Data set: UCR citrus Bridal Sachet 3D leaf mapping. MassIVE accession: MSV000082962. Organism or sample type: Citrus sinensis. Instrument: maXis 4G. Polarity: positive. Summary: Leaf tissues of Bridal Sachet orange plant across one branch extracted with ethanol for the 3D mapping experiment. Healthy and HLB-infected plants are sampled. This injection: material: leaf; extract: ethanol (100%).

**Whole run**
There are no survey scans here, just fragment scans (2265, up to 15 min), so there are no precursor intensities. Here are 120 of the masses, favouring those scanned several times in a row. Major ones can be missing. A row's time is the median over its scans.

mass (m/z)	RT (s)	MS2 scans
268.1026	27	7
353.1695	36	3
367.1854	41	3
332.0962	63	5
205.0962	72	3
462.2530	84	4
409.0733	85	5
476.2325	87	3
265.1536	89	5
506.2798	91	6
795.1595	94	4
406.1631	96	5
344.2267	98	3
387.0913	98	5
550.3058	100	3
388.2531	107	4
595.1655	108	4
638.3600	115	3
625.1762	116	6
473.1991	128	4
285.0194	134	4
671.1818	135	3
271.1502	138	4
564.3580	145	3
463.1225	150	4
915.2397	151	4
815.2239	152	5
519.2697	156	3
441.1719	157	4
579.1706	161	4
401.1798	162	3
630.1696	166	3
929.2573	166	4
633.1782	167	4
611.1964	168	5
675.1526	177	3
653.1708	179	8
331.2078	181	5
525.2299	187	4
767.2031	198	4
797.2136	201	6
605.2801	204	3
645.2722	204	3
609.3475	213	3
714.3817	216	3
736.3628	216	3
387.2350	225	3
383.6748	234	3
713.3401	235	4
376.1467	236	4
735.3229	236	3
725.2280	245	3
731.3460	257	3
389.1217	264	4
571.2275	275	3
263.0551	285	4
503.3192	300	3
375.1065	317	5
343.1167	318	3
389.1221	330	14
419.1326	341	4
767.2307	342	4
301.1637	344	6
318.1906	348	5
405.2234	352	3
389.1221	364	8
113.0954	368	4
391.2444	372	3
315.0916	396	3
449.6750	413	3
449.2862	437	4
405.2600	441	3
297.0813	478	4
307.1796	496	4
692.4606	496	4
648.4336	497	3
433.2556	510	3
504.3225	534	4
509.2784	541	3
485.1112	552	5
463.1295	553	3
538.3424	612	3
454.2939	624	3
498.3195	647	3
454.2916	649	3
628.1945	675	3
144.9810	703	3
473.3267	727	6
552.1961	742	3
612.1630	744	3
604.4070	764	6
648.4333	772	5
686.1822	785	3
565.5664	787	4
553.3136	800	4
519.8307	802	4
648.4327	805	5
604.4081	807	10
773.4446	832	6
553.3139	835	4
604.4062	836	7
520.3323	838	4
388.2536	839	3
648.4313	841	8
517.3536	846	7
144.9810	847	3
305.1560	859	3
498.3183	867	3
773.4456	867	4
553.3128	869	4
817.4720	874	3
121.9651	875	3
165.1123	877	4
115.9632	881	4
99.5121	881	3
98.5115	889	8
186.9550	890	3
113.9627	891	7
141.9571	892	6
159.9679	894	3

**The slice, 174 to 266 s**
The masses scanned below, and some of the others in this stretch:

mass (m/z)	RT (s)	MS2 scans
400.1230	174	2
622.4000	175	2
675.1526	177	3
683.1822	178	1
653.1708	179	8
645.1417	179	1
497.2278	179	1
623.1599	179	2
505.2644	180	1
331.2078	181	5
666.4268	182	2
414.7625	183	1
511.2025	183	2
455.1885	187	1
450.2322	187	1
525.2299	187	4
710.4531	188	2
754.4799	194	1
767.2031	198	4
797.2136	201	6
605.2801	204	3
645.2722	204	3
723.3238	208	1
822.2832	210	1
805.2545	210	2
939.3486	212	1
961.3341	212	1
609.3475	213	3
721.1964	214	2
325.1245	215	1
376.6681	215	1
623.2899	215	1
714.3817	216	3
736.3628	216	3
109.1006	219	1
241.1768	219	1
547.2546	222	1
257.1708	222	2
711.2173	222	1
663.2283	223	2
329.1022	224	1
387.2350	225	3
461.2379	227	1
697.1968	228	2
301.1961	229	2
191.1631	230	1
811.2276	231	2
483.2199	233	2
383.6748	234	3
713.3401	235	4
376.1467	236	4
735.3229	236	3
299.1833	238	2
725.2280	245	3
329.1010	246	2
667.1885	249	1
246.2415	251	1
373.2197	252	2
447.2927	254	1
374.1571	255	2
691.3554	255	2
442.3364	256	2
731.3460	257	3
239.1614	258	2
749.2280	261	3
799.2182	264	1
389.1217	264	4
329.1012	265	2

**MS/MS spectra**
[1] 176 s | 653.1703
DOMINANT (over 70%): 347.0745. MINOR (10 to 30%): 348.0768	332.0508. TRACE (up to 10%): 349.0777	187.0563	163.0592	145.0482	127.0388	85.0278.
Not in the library, but it fragments like Spinacetin 3-gentiobioside (COc1cc(-c2oc3cc(O)c(OC)c(O)c3c(=O)c2OC2OC(COC3OC(CO)C(O)C(O)C3O)C(O)C(O)C2O)ccc1O) offset by -18.0106 = -H2O. That gives C29H33O17+. Suggests water lost: an anhydro form, or an in-source dehydration ion of the same compound. The scaffold is a hypothesis.
Peaks:
347.0745 C17H15O8+
332.0508 C16H12O8+•
163.0592 C6H11O5+
145.0482 C6H9O4+
127.0388 C6H7O3+
85.0278 C4H5O2+

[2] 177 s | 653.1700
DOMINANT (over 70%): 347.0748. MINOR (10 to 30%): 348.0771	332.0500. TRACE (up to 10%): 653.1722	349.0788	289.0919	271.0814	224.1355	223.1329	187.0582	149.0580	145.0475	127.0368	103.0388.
The ion is C29H33O17+. Confidence 1.00.
Peaks:
653.1722 C29H33O17+ (precursor)
347.0748 C17H15O8+
332.0500 C16H12O8+•
223.1329 C13H19O3+

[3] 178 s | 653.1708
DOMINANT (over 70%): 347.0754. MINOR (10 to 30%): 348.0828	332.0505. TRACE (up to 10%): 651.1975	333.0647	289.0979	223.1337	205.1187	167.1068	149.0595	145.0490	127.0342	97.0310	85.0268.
The ion is C29H33O17+. Confidence 1.00.
Peaks:
348.0828 C17H16O8+•
347.0754 C17H15O8+
332.0505 C16H12O8+•
145.0490 C6H9O4+

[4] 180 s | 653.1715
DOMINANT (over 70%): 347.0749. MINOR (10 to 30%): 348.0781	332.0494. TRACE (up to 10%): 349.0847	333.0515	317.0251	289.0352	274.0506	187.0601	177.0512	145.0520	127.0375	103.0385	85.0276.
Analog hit: Spinacetin 3-gentiobioside | COc1cc(-c2oc3cc(O)c(OC)c(O)c3c(=O)c2OC2OC(COC3OC(CO)C(O)C(O)C3O)C(O)C(O)C2O)ccc1O | [M+H]+ | delta -18.0106 | -H2O. Ion formula C29H33O17+. The scaffold is a hypothesis.
Peaks:
347.0749 C17H15O8+
332.0494 C16H12O8+•
127.0375 C6H7O3+
85.0276 C4H5O2+

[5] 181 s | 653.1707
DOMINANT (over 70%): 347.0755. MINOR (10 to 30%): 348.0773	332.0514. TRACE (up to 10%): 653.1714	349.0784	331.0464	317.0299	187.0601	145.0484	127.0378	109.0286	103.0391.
The ion is C29H33O17+. Confidence 1.00.
Peaks:
653.1714 C29H33O17+ (precursor)
347.0755 C17H15O8+
332.0514 C16H12O8+•
145.0484 C6H9O4+
127.0378 C6H7O3+
103.0391 C4H7O3+

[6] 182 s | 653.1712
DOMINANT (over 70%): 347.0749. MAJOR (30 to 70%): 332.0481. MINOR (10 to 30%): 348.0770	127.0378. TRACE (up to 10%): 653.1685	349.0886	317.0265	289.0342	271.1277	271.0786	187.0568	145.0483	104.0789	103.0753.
The ion is C29H33O17+. Confidence 1.00.
Peaks:
653.1685 C29H33O17+ (precursor)
347.0749 C17H15O8+
289.0342 C14H9O7+
145.0483 C6H9O4+
127.0378 C6H7O3+

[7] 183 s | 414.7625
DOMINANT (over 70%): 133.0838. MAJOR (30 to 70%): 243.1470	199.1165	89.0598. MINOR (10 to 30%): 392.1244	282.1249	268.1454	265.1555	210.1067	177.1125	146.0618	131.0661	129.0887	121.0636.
Small ions: 89.0598 C4H9O2+. Formula: undetermined. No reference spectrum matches.

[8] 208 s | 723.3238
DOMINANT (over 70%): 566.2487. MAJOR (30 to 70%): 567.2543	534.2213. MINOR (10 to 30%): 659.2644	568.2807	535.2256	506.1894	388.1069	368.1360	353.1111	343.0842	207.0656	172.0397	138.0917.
Small ions: 138.0917 C8H12NO+. Formula: undetermined. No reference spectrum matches.

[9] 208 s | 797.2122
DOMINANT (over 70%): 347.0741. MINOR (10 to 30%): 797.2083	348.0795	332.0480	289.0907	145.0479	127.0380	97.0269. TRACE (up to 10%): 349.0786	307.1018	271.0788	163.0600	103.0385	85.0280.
The ion is C35H41O21+. Confidence 0.99.
Peaks:
797.2083 C35H41O21+ (precursor)
347.0741 C17H15O8+
307.1018 C12H19O9+
289.0907 C12H17O8+
271.0788 C12H15O7+
163.0600 C6H11O5+
127.0380 C6H7O3+
103.0385 C4H7O3+
85.0280 C4H5O2+

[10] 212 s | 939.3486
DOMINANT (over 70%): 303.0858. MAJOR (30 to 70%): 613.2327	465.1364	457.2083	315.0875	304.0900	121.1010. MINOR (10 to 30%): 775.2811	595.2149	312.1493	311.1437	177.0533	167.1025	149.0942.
Likely formula C44H58O22 ([M+H]+, ion C44H59O22+). A better scan would help confirm this. Confidence 0.74.
Peaks:
613.2327 C25H41O17+
595.2149 C32H35O11+
465.1364 C22H25O11+
312.1493 C23H20O+•
311.1437 C23H19O+
303.0858 C16H15O6+
177.0533 C10H9O3+
121.1010 C9H13+

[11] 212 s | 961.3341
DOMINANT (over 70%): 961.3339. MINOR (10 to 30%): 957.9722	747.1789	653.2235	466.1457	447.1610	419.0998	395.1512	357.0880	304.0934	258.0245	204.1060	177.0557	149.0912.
Appears at about the same time as scan 10, and the two masses fit one molecule, C44H58O22, as [M+H]+ there and [M+Na]+ here. So this ion is probably C44H58NaO22+.
Peaks:
466.1457 C22H26O11+•
304.0934 C16H16O6+•

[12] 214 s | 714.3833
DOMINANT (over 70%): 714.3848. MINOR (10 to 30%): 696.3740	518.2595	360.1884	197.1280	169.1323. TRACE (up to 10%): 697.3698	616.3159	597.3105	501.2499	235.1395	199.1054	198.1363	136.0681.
Level 4: C43H50F3N3O3 | [M+H]+.
Peaks:
714.3848 C43H51F3N3O3+ (precursor)
696.3740 C43H49F3N3O2+ loss of H2O
235.1395 C11H18F3N2+
199.1054 C7H14F3N2O+
169.1323 C9H17N2O+
136.0681 C4H8F2N3+

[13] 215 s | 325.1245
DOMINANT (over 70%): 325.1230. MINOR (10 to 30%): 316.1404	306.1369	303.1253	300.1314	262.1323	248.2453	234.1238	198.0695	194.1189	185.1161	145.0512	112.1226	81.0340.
Small ions: 81.0340 C5H5O+. Formula: undetermined. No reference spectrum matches.

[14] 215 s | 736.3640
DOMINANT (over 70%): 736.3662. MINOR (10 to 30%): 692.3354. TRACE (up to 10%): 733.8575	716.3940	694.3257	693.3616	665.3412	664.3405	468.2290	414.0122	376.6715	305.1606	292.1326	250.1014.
Comes out with scan 12, and together they fit one molecule, C43H50F3N3O3, as [M+H]+ there and [M+Na]+ here. Going by this scan only: Likely formula C35H51N7O9 ([M+Na]+, ion C35H51N7NaO9+). Confidence 0.92. Class: Carboxylic acids and derivatives. This ion alone may not settle the call.
Peaks:
694.3257 C33H47N6NaO9+•

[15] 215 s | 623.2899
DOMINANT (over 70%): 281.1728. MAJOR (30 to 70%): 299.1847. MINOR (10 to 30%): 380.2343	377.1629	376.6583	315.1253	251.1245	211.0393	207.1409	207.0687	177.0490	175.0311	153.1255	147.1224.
Neutral losses: C12H20O10 to 299.1847. Formula: undetermined. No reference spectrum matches.

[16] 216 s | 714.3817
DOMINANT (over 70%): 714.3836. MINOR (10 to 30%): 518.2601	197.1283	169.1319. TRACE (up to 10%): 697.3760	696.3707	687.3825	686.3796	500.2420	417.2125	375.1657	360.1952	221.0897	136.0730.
Likely formula C35H51N7O9 ([M+H]+, ion C35H52N7O9+). Confidence 0.96. Class: Carboxylic acids and derivatives.
Ranked candidates for C35H51N7O9 [M+H]+:
CC(C)C1NC(=O)C2CCCN2C(=O)C(C(C)C)NC(=O)C2CCCN2C(=O)C(C(C)O)NC(=O)CNC(=O)C(Cc2ccc(O)cc2)NC1=O (in silico): 21%
other: 79%
Peaks:
714.3836 C35H52N7O9+ (precursor)
697.3760 C35H51N7O8+•
696.3707 C35H50N7O8+ loss of H2O
500.2420 C20H34N7O8+
197.1283 C10H17N2O2+

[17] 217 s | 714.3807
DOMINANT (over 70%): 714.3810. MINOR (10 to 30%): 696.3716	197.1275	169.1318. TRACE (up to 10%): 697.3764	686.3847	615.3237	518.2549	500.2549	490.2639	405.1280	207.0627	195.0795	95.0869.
Likely formula C35H51N7O9 ([M+H]+, ion C35H52N7O9+). Confidence 0.91. Class: Carboxylic acids and derivatives. A better scan would help confirm this.
Ranked candidates for C35H51N7O9 [M+H]+:
CC(C)C1NC(=O)C2CCCN2C(=O)C(C(C)C)NC(=O)C2CCCN2C(=O)C(C(C)O)NC(=O)CNC(=O)C(Cc2ccc(O)cc2)NC1=O (in silico): 19%
other: 81%
Peaks:
714.3810 C35H52N7O9+ (precursor)
696.3716 C35H50N7O8+ loss of H2O
686.3847 C34H52N7O8+ loss of CO
490.2639 C24H36N5O6+
405.1280 C19H21N2O8+
197.1275 C10H17N2O2+
195.0795 C14H11O+

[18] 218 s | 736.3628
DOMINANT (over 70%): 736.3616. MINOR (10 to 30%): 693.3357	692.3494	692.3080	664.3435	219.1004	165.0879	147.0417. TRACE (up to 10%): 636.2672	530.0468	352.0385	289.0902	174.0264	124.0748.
Elutes with scan 12, and together they fit one molecule, C43H50F3N3O3, as [M+H]+ there and [M+Na]+ here. Going by this scan only: Likely formula C35H51N7O9 ([M+Na]+, ion C35H51N7NaO9+). Confidence 0.91. Class: Carboxylic acids and derivatives. This ion alone may not settle the call.
Peaks:
736.3616 C35H51N7NaO9+ (precursor)
693.3357 C34H48N5NaO9+•
692.3494 C34H49N6NaO8+•
692.3080 C33H45N6NaO9+•
219.1004 C13H15O3+
174.0264 C6H5N3NaO2+
124.0748 C7H10NO+

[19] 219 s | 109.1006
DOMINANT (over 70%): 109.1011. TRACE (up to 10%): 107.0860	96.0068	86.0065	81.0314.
Tentative composition C8H13+. Possibly formed in the source.

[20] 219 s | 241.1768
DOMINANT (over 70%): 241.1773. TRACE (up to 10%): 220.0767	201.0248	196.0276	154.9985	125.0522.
The ion is C12H26NaO3+. This ion alone may not settle the call.

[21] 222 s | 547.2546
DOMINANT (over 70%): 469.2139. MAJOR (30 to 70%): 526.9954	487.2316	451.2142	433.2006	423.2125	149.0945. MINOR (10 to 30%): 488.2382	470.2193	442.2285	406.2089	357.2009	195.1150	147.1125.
Tentative composition C29H39O10+. A better scan would help confirm this. Much of the strong signal is not assigned to this ion.

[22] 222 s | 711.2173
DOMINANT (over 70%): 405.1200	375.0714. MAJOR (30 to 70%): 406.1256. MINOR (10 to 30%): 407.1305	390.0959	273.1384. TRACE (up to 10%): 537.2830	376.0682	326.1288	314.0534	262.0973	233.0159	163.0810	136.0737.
Candidate ion formulas, none certain: C26H39N4O19+ 0.11. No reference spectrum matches.

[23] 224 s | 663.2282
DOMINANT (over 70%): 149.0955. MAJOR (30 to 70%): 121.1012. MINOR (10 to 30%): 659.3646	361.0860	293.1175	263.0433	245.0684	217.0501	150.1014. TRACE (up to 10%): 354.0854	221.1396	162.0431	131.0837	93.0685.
Small ions: 121.1012 C9H13+. Formula: undetermined. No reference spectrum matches.

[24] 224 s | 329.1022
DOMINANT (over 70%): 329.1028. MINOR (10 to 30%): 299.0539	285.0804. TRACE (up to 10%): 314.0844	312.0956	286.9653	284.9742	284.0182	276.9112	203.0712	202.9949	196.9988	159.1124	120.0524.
The ion is C18H17O6+. A better scan would help confirm this.

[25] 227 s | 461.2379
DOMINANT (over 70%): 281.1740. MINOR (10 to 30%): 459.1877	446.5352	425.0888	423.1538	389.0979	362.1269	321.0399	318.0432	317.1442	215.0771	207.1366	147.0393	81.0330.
Neutral losses: C6H12O6 to 281.1740. Formula: undetermined. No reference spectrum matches.

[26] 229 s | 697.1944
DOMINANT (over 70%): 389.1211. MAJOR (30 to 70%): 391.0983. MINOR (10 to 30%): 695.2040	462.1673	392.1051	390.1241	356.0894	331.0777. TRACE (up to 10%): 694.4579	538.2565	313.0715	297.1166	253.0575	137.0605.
Tentative composition C29H38NaO18+. Confidence 0.61.
Peaks:
392.1051 C17H21NaO9+•
391.0983 C17H20NaO9+
331.0777 C15H16NaO7+
313.0715 C8H18NaO11+
297.1166 C11H21O9+

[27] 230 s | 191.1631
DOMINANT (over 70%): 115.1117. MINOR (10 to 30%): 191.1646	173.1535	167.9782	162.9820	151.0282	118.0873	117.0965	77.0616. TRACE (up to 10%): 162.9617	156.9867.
Likely formula C10H22O3 ([M+H]+, ion C10H23O3+). Confidence 0.92. Class: Organooxygen compounds. A better scan would help confirm this.
Ranked candidates for C10H22O3 [M+H]+:
1-(1-butoxypropan-2-yloxy)propan-2-ol, CCCCOCC(C)OCC(C)O: 27%
other: 73%
Peaks:
191.1646 C10H23O3+ (precursor)
173.1535 C10H21O2+ loss of H2O
115.1117 C7H15O+ loss of C3H8O2

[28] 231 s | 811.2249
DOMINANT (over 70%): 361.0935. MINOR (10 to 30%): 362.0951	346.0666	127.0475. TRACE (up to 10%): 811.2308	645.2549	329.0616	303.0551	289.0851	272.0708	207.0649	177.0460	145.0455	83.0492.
Tentative composition C36H43O21+. A better scan would help confirm this.

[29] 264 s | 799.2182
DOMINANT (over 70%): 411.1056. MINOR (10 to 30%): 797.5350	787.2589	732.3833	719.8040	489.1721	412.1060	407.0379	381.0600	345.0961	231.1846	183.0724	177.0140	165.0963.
The ion is C40H40NaO16+. A better scan would help confirm this. Confidence 0.96.
Peaks:
381.0600 C20H13O8+
345.0961 C18H17O7+

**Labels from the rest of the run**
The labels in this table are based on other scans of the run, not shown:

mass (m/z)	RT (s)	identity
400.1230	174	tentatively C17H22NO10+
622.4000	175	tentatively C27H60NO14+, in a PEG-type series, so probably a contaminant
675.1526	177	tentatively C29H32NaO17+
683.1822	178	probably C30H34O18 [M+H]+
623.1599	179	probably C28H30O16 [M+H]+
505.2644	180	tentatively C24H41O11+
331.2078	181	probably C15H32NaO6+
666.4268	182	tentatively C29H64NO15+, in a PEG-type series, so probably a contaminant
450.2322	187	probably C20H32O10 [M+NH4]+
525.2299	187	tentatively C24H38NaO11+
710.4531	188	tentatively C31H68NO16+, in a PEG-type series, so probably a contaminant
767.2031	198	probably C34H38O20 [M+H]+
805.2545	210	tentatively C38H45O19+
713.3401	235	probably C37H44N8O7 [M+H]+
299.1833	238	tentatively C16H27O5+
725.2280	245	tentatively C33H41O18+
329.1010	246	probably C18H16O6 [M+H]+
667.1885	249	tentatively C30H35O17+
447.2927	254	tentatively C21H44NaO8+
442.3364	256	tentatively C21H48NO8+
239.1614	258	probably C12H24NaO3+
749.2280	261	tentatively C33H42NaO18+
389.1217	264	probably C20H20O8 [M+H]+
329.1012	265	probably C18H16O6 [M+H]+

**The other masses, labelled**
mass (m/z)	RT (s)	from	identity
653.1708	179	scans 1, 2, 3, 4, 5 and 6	C29H33O17+
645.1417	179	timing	probably [M+Na]+ of the molecule that gives 623.1599 (C28H30O16)
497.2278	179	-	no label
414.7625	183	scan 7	no label
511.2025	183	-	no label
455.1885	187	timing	probably [M+Na]+ of the molecule that gives 450.2322 (C20H32O10)
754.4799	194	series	probably an ethoxylated polymer, one of a series 44.026 Da apart in neutral mass
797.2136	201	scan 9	C35H41O21+
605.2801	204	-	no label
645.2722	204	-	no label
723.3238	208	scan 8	no label
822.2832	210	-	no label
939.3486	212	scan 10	probably C44H58O22 [M+H]+
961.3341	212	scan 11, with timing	probably [M+Na]+ of the molecule that gives 939.3486 (C44H58O22)
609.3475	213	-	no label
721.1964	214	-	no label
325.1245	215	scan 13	no label
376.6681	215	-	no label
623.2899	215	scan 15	no label
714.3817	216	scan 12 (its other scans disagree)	probably C43H50F3N3O3 [M+H]+
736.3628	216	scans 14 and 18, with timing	probably C35H51N7O9 [M+Na]+, though it may just be [M+Na]+ of the molecule that gives 714.3817 (C43H50F3N3O3)
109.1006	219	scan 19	tentatively C8H13+
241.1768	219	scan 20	probably C12H26NaO3+
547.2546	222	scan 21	tentatively C29H39O10+ (the spectrum may be mixed)
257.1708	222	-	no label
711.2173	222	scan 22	no label
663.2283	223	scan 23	no label
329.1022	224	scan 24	probably C18H17O6+
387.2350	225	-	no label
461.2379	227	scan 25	no label
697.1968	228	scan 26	tentatively C29H38NaO18+
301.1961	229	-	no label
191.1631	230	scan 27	probably C10H22O3 [M+H]+
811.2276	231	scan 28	tentatively C36H43O21+
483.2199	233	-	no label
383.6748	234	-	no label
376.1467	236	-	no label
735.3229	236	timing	probably [M+Na]+ of the molecule that gives 713.3401 (C37H44N8O7)
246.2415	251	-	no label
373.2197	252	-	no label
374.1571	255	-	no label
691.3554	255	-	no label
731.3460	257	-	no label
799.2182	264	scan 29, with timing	probably [2M+Na]+ of the molecule that gives 389.1217 (C20H20O8)

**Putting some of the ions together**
- At 179 s, 2 masses probably come from one molecule, C28H30O16: 623.1599 [M+H]+ and 645.1417 [M+Na]+.
- At 187 s, 2 masses probably come from one molecule, C20H32O10: 450.2322 [M+NH4]+ and 455.1885 [M+Na]+.
- At 212 s, 2 masses probably come from one molecule, C44H58O22: 939.3486 [M+H]+ and 961.3341 [M+Na]+.
- At 235 s, 2 masses probably come from one molecule, C37H44N8O7: 713.3401 [M+H]+ and 735.3229 [M+Na]+.
- At 264 s, 2 masses probably come from one molecule, C20H20O8: 389.1217 [M+H]+ and 799.2182 [2M+Na]+.